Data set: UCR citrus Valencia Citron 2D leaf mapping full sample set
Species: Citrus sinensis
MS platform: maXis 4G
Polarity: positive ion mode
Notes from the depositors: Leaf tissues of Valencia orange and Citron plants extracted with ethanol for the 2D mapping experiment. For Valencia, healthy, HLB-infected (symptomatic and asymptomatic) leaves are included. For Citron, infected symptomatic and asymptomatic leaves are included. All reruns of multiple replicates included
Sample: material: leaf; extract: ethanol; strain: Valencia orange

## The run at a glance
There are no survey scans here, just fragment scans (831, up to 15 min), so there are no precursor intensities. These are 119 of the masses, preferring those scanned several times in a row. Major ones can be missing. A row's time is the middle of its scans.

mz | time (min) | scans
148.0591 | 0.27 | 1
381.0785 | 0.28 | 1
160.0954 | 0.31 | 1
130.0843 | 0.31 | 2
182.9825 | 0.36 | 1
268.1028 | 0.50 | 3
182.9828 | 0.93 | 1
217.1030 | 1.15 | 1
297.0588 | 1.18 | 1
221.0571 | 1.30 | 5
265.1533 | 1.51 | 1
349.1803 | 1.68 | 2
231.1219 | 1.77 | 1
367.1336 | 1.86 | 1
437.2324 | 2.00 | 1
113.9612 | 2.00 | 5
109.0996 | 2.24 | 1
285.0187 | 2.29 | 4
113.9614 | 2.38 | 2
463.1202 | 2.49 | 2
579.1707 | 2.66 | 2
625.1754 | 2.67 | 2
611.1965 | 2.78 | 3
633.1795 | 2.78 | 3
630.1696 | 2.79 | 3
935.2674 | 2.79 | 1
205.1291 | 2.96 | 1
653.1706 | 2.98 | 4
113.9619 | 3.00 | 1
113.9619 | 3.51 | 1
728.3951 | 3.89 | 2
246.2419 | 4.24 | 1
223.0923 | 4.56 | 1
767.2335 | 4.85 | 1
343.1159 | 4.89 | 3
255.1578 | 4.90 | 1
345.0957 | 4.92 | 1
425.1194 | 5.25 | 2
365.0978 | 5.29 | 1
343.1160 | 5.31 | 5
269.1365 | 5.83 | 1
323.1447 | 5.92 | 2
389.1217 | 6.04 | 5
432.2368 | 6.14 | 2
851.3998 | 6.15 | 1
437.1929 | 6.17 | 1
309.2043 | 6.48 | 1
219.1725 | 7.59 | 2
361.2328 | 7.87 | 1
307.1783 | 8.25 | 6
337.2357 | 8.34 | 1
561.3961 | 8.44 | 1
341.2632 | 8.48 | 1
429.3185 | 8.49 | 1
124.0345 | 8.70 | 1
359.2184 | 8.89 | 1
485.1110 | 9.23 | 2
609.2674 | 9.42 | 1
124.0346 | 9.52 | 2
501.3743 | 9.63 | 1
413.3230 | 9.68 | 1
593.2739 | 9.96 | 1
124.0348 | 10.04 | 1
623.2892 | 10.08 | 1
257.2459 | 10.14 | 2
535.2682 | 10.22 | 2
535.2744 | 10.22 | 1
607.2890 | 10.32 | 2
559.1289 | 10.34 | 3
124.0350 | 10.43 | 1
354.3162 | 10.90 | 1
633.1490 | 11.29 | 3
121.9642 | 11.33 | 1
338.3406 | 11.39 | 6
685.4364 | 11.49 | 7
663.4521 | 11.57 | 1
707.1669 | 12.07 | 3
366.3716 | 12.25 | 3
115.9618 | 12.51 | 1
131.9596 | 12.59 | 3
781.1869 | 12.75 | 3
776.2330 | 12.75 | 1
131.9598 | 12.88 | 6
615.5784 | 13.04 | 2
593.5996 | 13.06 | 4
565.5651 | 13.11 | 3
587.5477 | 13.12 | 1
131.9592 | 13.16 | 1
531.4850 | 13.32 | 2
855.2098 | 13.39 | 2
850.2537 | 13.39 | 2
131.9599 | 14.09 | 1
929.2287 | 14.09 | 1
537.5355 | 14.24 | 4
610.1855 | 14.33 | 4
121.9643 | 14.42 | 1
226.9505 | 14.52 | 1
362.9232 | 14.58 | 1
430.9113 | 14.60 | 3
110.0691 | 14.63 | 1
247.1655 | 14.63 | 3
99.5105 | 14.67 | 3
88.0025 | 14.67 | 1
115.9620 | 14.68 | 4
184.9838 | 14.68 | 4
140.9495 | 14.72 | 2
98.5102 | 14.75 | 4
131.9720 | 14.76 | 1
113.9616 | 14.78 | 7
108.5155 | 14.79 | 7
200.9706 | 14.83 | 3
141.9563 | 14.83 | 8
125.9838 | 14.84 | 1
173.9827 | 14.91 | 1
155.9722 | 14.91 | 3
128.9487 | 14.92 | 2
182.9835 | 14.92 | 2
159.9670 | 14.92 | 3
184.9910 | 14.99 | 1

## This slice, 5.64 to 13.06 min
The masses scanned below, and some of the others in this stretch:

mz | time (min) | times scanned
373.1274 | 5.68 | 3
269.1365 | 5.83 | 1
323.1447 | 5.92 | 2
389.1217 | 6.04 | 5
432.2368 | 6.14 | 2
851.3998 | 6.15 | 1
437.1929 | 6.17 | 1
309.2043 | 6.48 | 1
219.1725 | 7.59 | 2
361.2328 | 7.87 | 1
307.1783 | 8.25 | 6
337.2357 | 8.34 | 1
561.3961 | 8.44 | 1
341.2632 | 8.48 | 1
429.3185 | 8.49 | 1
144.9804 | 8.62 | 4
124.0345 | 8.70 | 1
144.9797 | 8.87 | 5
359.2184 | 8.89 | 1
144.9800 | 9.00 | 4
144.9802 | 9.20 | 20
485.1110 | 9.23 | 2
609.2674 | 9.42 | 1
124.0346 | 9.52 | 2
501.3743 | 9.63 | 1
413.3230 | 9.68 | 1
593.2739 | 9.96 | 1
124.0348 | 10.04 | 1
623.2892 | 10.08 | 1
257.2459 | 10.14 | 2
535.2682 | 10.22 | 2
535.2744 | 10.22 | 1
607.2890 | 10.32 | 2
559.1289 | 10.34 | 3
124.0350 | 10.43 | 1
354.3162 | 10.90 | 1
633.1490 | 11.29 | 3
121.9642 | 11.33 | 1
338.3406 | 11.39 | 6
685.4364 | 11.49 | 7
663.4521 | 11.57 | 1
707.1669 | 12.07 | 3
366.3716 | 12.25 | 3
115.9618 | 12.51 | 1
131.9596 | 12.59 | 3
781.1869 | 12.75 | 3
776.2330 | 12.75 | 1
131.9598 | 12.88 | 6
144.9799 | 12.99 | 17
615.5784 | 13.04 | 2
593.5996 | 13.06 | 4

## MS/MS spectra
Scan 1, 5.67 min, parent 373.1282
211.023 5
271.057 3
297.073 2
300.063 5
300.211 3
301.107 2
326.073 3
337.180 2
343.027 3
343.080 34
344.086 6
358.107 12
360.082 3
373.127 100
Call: Tentatively Tangeritin, COc1ccc(-c2cc(=O)c3c(OC)c(OC)c(OC)c(OC)c3o2)cc1 or a related isomer (C20H20O7, [M+H]+). Confidence 0.53. Likely class: Flavonoids.
Fragment ions:
211.023 C9H7O6+
271.057 C15H11O5+
297.073 C17H13O5+
301.107 C17H17O5+
343.080 C18H15O7+
373.127 C20H21O7+ (precursor)
Candidates for C20H20O7 [M+H]+, with the chance of each:
Tangeritin, COc1ccc(-c2cc(=O)c3c(OC)c(OC)c(OC)c(OC)c3o2)cc1, p=15%
Sinensetin, COc1ccc(-c2cc(=O)c3c(OC)c(OC)c(OC)cc3o2)cc1OC, p=4%
none of these, p=81%

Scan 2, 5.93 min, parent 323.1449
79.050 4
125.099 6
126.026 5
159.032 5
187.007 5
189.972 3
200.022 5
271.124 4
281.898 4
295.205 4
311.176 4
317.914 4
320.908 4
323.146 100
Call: Composition C15H24NaO6+; not identified further. Another ion of the same compound would help confirm this.

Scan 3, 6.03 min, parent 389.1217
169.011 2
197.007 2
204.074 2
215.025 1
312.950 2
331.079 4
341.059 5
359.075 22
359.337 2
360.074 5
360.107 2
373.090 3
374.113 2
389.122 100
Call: Likely formula C20H20O8 ([M+H]+, ion C20H21O8+). Confidence 0.82.
Fragment ions:
197.007 C8H5O6+
331.079 C17H15O7+
359.075 C18H15O8+
373.090 C19H17O8+
389.122 C20H21O8+ (precursor)

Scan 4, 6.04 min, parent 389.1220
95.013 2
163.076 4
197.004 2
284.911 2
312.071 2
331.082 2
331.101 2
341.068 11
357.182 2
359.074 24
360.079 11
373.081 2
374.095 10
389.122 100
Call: Likely formula C20H20O8 ([M+H]+, ion C20H21O8+).

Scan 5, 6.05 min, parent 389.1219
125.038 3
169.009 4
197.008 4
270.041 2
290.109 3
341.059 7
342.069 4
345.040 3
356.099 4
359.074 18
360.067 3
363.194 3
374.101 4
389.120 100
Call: Likely formula C20H20O8 ([M+H]+, ion C20H21O8+).

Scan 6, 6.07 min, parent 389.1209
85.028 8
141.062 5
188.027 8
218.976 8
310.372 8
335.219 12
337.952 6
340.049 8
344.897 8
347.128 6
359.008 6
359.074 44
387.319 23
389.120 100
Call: Composition C20H21O8+; not identified further. This scan alone may not settle the call.

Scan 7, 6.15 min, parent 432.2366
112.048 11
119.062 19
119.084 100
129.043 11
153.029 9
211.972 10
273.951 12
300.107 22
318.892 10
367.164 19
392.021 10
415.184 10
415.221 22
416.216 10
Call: Best ion formula, uncertain: C24H34NO6+. This scan alone may not settle the call. Some main peaks are unassigned, so the spectrum may be mixed.

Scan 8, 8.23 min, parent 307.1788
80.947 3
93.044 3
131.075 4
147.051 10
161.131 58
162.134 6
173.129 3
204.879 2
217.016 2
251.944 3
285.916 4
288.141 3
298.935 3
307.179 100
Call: Composition C20H23N2O+; not identified further. This scan alone may not settle the call. Confidence 0.98.
Fragment ions:
93.044 C5H5N2+
161.131 C12H17+
307.179 C20H23N2O+ (precursor)

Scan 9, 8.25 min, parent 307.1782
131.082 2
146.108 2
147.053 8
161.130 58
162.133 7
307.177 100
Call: Composition C20H23N2O+; not identified further. This scan alone may not settle the call.

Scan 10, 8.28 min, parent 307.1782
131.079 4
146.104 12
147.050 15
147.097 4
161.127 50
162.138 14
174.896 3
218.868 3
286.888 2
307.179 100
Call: Composition C20H23N2O+; not identified further. This scan alone may not settle the call.

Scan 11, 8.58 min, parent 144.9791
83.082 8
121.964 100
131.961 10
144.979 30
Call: Reads as inorganic or metal-containing ion. This scan alone may not settle the call. Confidence 0.67.

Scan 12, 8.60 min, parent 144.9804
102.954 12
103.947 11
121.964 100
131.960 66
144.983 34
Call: Best ion formula, uncertain: C2H7ClO3P+. This scan alone may not settle the call. Some main peaks are unassigned, so the spectrum may be mixed.

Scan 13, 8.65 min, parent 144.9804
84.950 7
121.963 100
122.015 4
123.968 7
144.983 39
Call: Best ion formula, uncertain: C2H7ClO3P+. This scan alone may not settle the call. Some main peaks are unassigned, so the spectrum may be mixed.

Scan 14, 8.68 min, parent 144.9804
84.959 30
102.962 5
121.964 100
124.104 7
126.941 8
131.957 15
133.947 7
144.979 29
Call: Best ion formula, uncertain: C2H7ClO3P+. This scan alone may not settle the call. Some main peaks are unassigned, so the spectrum may be mixed.

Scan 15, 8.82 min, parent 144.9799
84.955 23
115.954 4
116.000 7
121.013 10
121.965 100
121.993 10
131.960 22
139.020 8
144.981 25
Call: Reads as inorganic or metal-containing ion. This scan alone may not settle the call. Confidence 0.59.

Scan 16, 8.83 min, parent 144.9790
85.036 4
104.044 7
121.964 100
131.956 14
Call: Reads as inorganic or metal-containing ion. This scan alone may not settle the call. Confidence 0.67.

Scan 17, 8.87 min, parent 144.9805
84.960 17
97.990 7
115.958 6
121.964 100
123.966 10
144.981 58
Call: Best ion formula, uncertain: C2H7ClO3P+. This scan alone may not settle the call. Some main peaks are unassigned, so the spectrum may be mixed.

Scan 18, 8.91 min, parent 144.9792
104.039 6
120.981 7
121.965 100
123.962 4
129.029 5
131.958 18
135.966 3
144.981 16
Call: Reads as inorganic or metal-containing ion. This scan alone may not settle the call. Confidence 0.72.

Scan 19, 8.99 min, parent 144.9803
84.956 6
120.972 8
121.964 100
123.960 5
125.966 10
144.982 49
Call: Best ion formula, uncertain: C2H7ClO3P+. This scan alone may not settle the call. Some main peaks are unassigned, so the spectrum may be mixed.

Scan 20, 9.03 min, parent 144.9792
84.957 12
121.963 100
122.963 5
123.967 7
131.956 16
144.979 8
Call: Reads as inorganic or metal-containing ion. This scan alone may not settle the call. Confidence 0.65.

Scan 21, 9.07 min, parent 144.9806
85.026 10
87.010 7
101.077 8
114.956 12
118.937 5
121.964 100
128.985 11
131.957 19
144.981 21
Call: Best ion formula, uncertain: C2H7ClO3P+. This scan alone may not settle the call. Some main peaks are unassigned, so the spectrum may be mixed.

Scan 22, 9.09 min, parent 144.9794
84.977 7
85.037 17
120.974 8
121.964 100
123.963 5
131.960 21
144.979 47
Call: Reads as inorganic or metal-containing ion. This scan alone may not settle the call. Confidence 0.75.

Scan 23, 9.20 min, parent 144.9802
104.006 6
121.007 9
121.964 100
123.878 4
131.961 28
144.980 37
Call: Best ion formula, uncertain: C2H7ClO3P+. This scan alone may not settle the call. Some main peaks are unassigned, so the spectrum may be mixed.

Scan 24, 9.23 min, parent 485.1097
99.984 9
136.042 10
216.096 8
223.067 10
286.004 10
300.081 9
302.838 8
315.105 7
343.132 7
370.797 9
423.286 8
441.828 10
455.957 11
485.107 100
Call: Best ion formula, uncertain: C23H21F3N2NaO3S+. Another ion of the same compound would help confirm this. Confidence 0.77.
Fragment ions:
99.984 C3H2NOS+
136.042 C4H10NO2S+
216.096 C9H14F3NNa+
485.107 C23H21F3N2NaO3S+ (precursor)

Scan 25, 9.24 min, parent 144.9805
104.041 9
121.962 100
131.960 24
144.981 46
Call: Best ion formula, uncertain: C2H7ClO3P+. This scan alone may not settle the call. Some main peaks are unassigned, so the spectrum may be mixed.

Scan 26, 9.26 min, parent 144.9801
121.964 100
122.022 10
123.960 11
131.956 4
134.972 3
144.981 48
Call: Best ion formula, uncertain: C2H7ClO3P+. This scan alone may not settle the call. Some main peaks are unassigned, so the spectrum may be mixed.

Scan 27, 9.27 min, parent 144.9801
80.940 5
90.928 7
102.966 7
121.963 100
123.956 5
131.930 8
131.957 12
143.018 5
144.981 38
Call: Best ion formula, uncertain: C2H7ClO3P+. This scan alone may not settle the call. Some main peaks are unassigned, so the spectrum may be mixed.

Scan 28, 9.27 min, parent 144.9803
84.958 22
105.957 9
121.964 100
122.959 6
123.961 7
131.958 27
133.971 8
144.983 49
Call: Best ion formula, uncertain: C2H7ClO3P+. This scan alone may not settle the call. Some main peaks are unassigned, so the spectrum may be mixed.

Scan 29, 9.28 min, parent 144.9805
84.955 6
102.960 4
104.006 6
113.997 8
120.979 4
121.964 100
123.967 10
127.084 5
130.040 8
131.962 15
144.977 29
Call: Reads as inorganic or metal-containing ion. Confidence 0.80.

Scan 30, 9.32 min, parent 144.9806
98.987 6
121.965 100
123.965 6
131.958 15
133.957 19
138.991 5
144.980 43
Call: Best ion formula, uncertain: C2H7ClO3P+. This scan alone may not settle the call. Some main peaks are unassigned, so the spectrum may be mixed.

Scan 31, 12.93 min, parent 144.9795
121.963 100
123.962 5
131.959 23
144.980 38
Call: Reads as inorganic or metal-containing ion. This scan alone may not settle the call. Confidence 0.59.

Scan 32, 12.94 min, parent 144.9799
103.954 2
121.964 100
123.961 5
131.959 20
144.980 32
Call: Reads as inorganic or metal-containing ion. This scan alone may not settle the call. Confidence 0.57.

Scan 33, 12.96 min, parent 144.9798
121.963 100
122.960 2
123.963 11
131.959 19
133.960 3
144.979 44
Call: Reads as inorganic or metal-containing ion. This scan alone may not settle the call. Confidence 0.64.

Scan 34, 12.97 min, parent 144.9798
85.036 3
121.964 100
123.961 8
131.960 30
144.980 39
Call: Reads as inorganic or metal-containing ion. This scan alone may not settle the call. Confidence 0.61.

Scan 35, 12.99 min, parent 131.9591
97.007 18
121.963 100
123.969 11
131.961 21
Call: Reads as inorganic or metal-containing ion. Confidence 0.80.

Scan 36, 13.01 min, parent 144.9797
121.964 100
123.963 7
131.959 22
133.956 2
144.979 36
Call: Reads as inorganic or metal-containing ion. This scan alone may not settle the call. Confidence 0.74.

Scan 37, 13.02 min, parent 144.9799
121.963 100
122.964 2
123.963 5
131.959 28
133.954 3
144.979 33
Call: Reads as inorganic or metal-containing ion. This scan alone may not settle the call. Confidence 0.76.

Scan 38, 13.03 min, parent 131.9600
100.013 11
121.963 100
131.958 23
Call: Reads as inorganic or metal-containing ion. This scan alone may not settle the call. Confidence 0.70.

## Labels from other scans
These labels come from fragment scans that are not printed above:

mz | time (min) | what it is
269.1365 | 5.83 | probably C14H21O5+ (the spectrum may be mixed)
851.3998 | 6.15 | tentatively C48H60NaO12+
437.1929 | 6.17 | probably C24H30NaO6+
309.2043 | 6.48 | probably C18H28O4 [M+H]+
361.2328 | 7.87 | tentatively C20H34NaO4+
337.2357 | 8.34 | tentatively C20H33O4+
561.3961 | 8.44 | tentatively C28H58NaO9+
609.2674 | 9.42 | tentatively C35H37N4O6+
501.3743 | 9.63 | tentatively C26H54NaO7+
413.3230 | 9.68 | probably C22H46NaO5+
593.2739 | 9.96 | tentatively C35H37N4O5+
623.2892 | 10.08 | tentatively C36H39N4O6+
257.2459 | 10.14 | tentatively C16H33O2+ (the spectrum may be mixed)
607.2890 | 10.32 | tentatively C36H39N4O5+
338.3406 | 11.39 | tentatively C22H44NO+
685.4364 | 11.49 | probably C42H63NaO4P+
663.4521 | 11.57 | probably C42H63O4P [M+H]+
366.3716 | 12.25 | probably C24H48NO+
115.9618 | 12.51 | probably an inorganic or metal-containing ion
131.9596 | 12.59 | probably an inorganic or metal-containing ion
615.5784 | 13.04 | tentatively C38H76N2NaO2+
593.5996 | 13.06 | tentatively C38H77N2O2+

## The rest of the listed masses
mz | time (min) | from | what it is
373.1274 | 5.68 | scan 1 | tentatively Tangeritin or an isomer, C20H20O7 [M+H]+
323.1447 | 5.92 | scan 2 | probably C15H24NaO6+
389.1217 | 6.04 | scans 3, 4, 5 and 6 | probably C20H20O8 [M+H]+
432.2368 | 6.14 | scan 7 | tentatively C24H34NO6+ (the spectrum may be mixed)
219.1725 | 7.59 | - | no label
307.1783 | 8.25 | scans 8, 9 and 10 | probably C20H23N2O+
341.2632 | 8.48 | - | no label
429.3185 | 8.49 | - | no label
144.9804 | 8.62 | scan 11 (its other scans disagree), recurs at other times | probably an inorganic or metal-containing ion (perhaps background, or a peak's tail)
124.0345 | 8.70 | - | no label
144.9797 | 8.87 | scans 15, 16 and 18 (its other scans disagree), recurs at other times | probably an inorganic or metal-containing ion (perhaps background, or a peak's tail)
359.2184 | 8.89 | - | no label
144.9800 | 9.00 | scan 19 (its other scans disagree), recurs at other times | tentatively C2H7ClO3P+ (the spectrum may be mixed) (perhaps background, or a peak's tail)
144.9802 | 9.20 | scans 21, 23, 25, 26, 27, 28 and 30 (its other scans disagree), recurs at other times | tentatively C2H7ClO3P+ (the spectrum may be mixed) (perhaps background, or a peak's tail)
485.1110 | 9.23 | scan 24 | tentatively C23H21F3N2NaO3S+
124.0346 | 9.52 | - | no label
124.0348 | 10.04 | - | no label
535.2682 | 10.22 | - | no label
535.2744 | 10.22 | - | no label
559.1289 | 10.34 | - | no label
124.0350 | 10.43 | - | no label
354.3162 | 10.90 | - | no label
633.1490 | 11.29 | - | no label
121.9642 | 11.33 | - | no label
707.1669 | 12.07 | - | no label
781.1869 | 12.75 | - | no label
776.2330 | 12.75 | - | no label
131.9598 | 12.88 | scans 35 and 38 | probably an inorganic or metal-containing ion
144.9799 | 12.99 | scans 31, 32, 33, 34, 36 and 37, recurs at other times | probably an inorganic or metal-containing ion (perhaps background, or a peak's tail)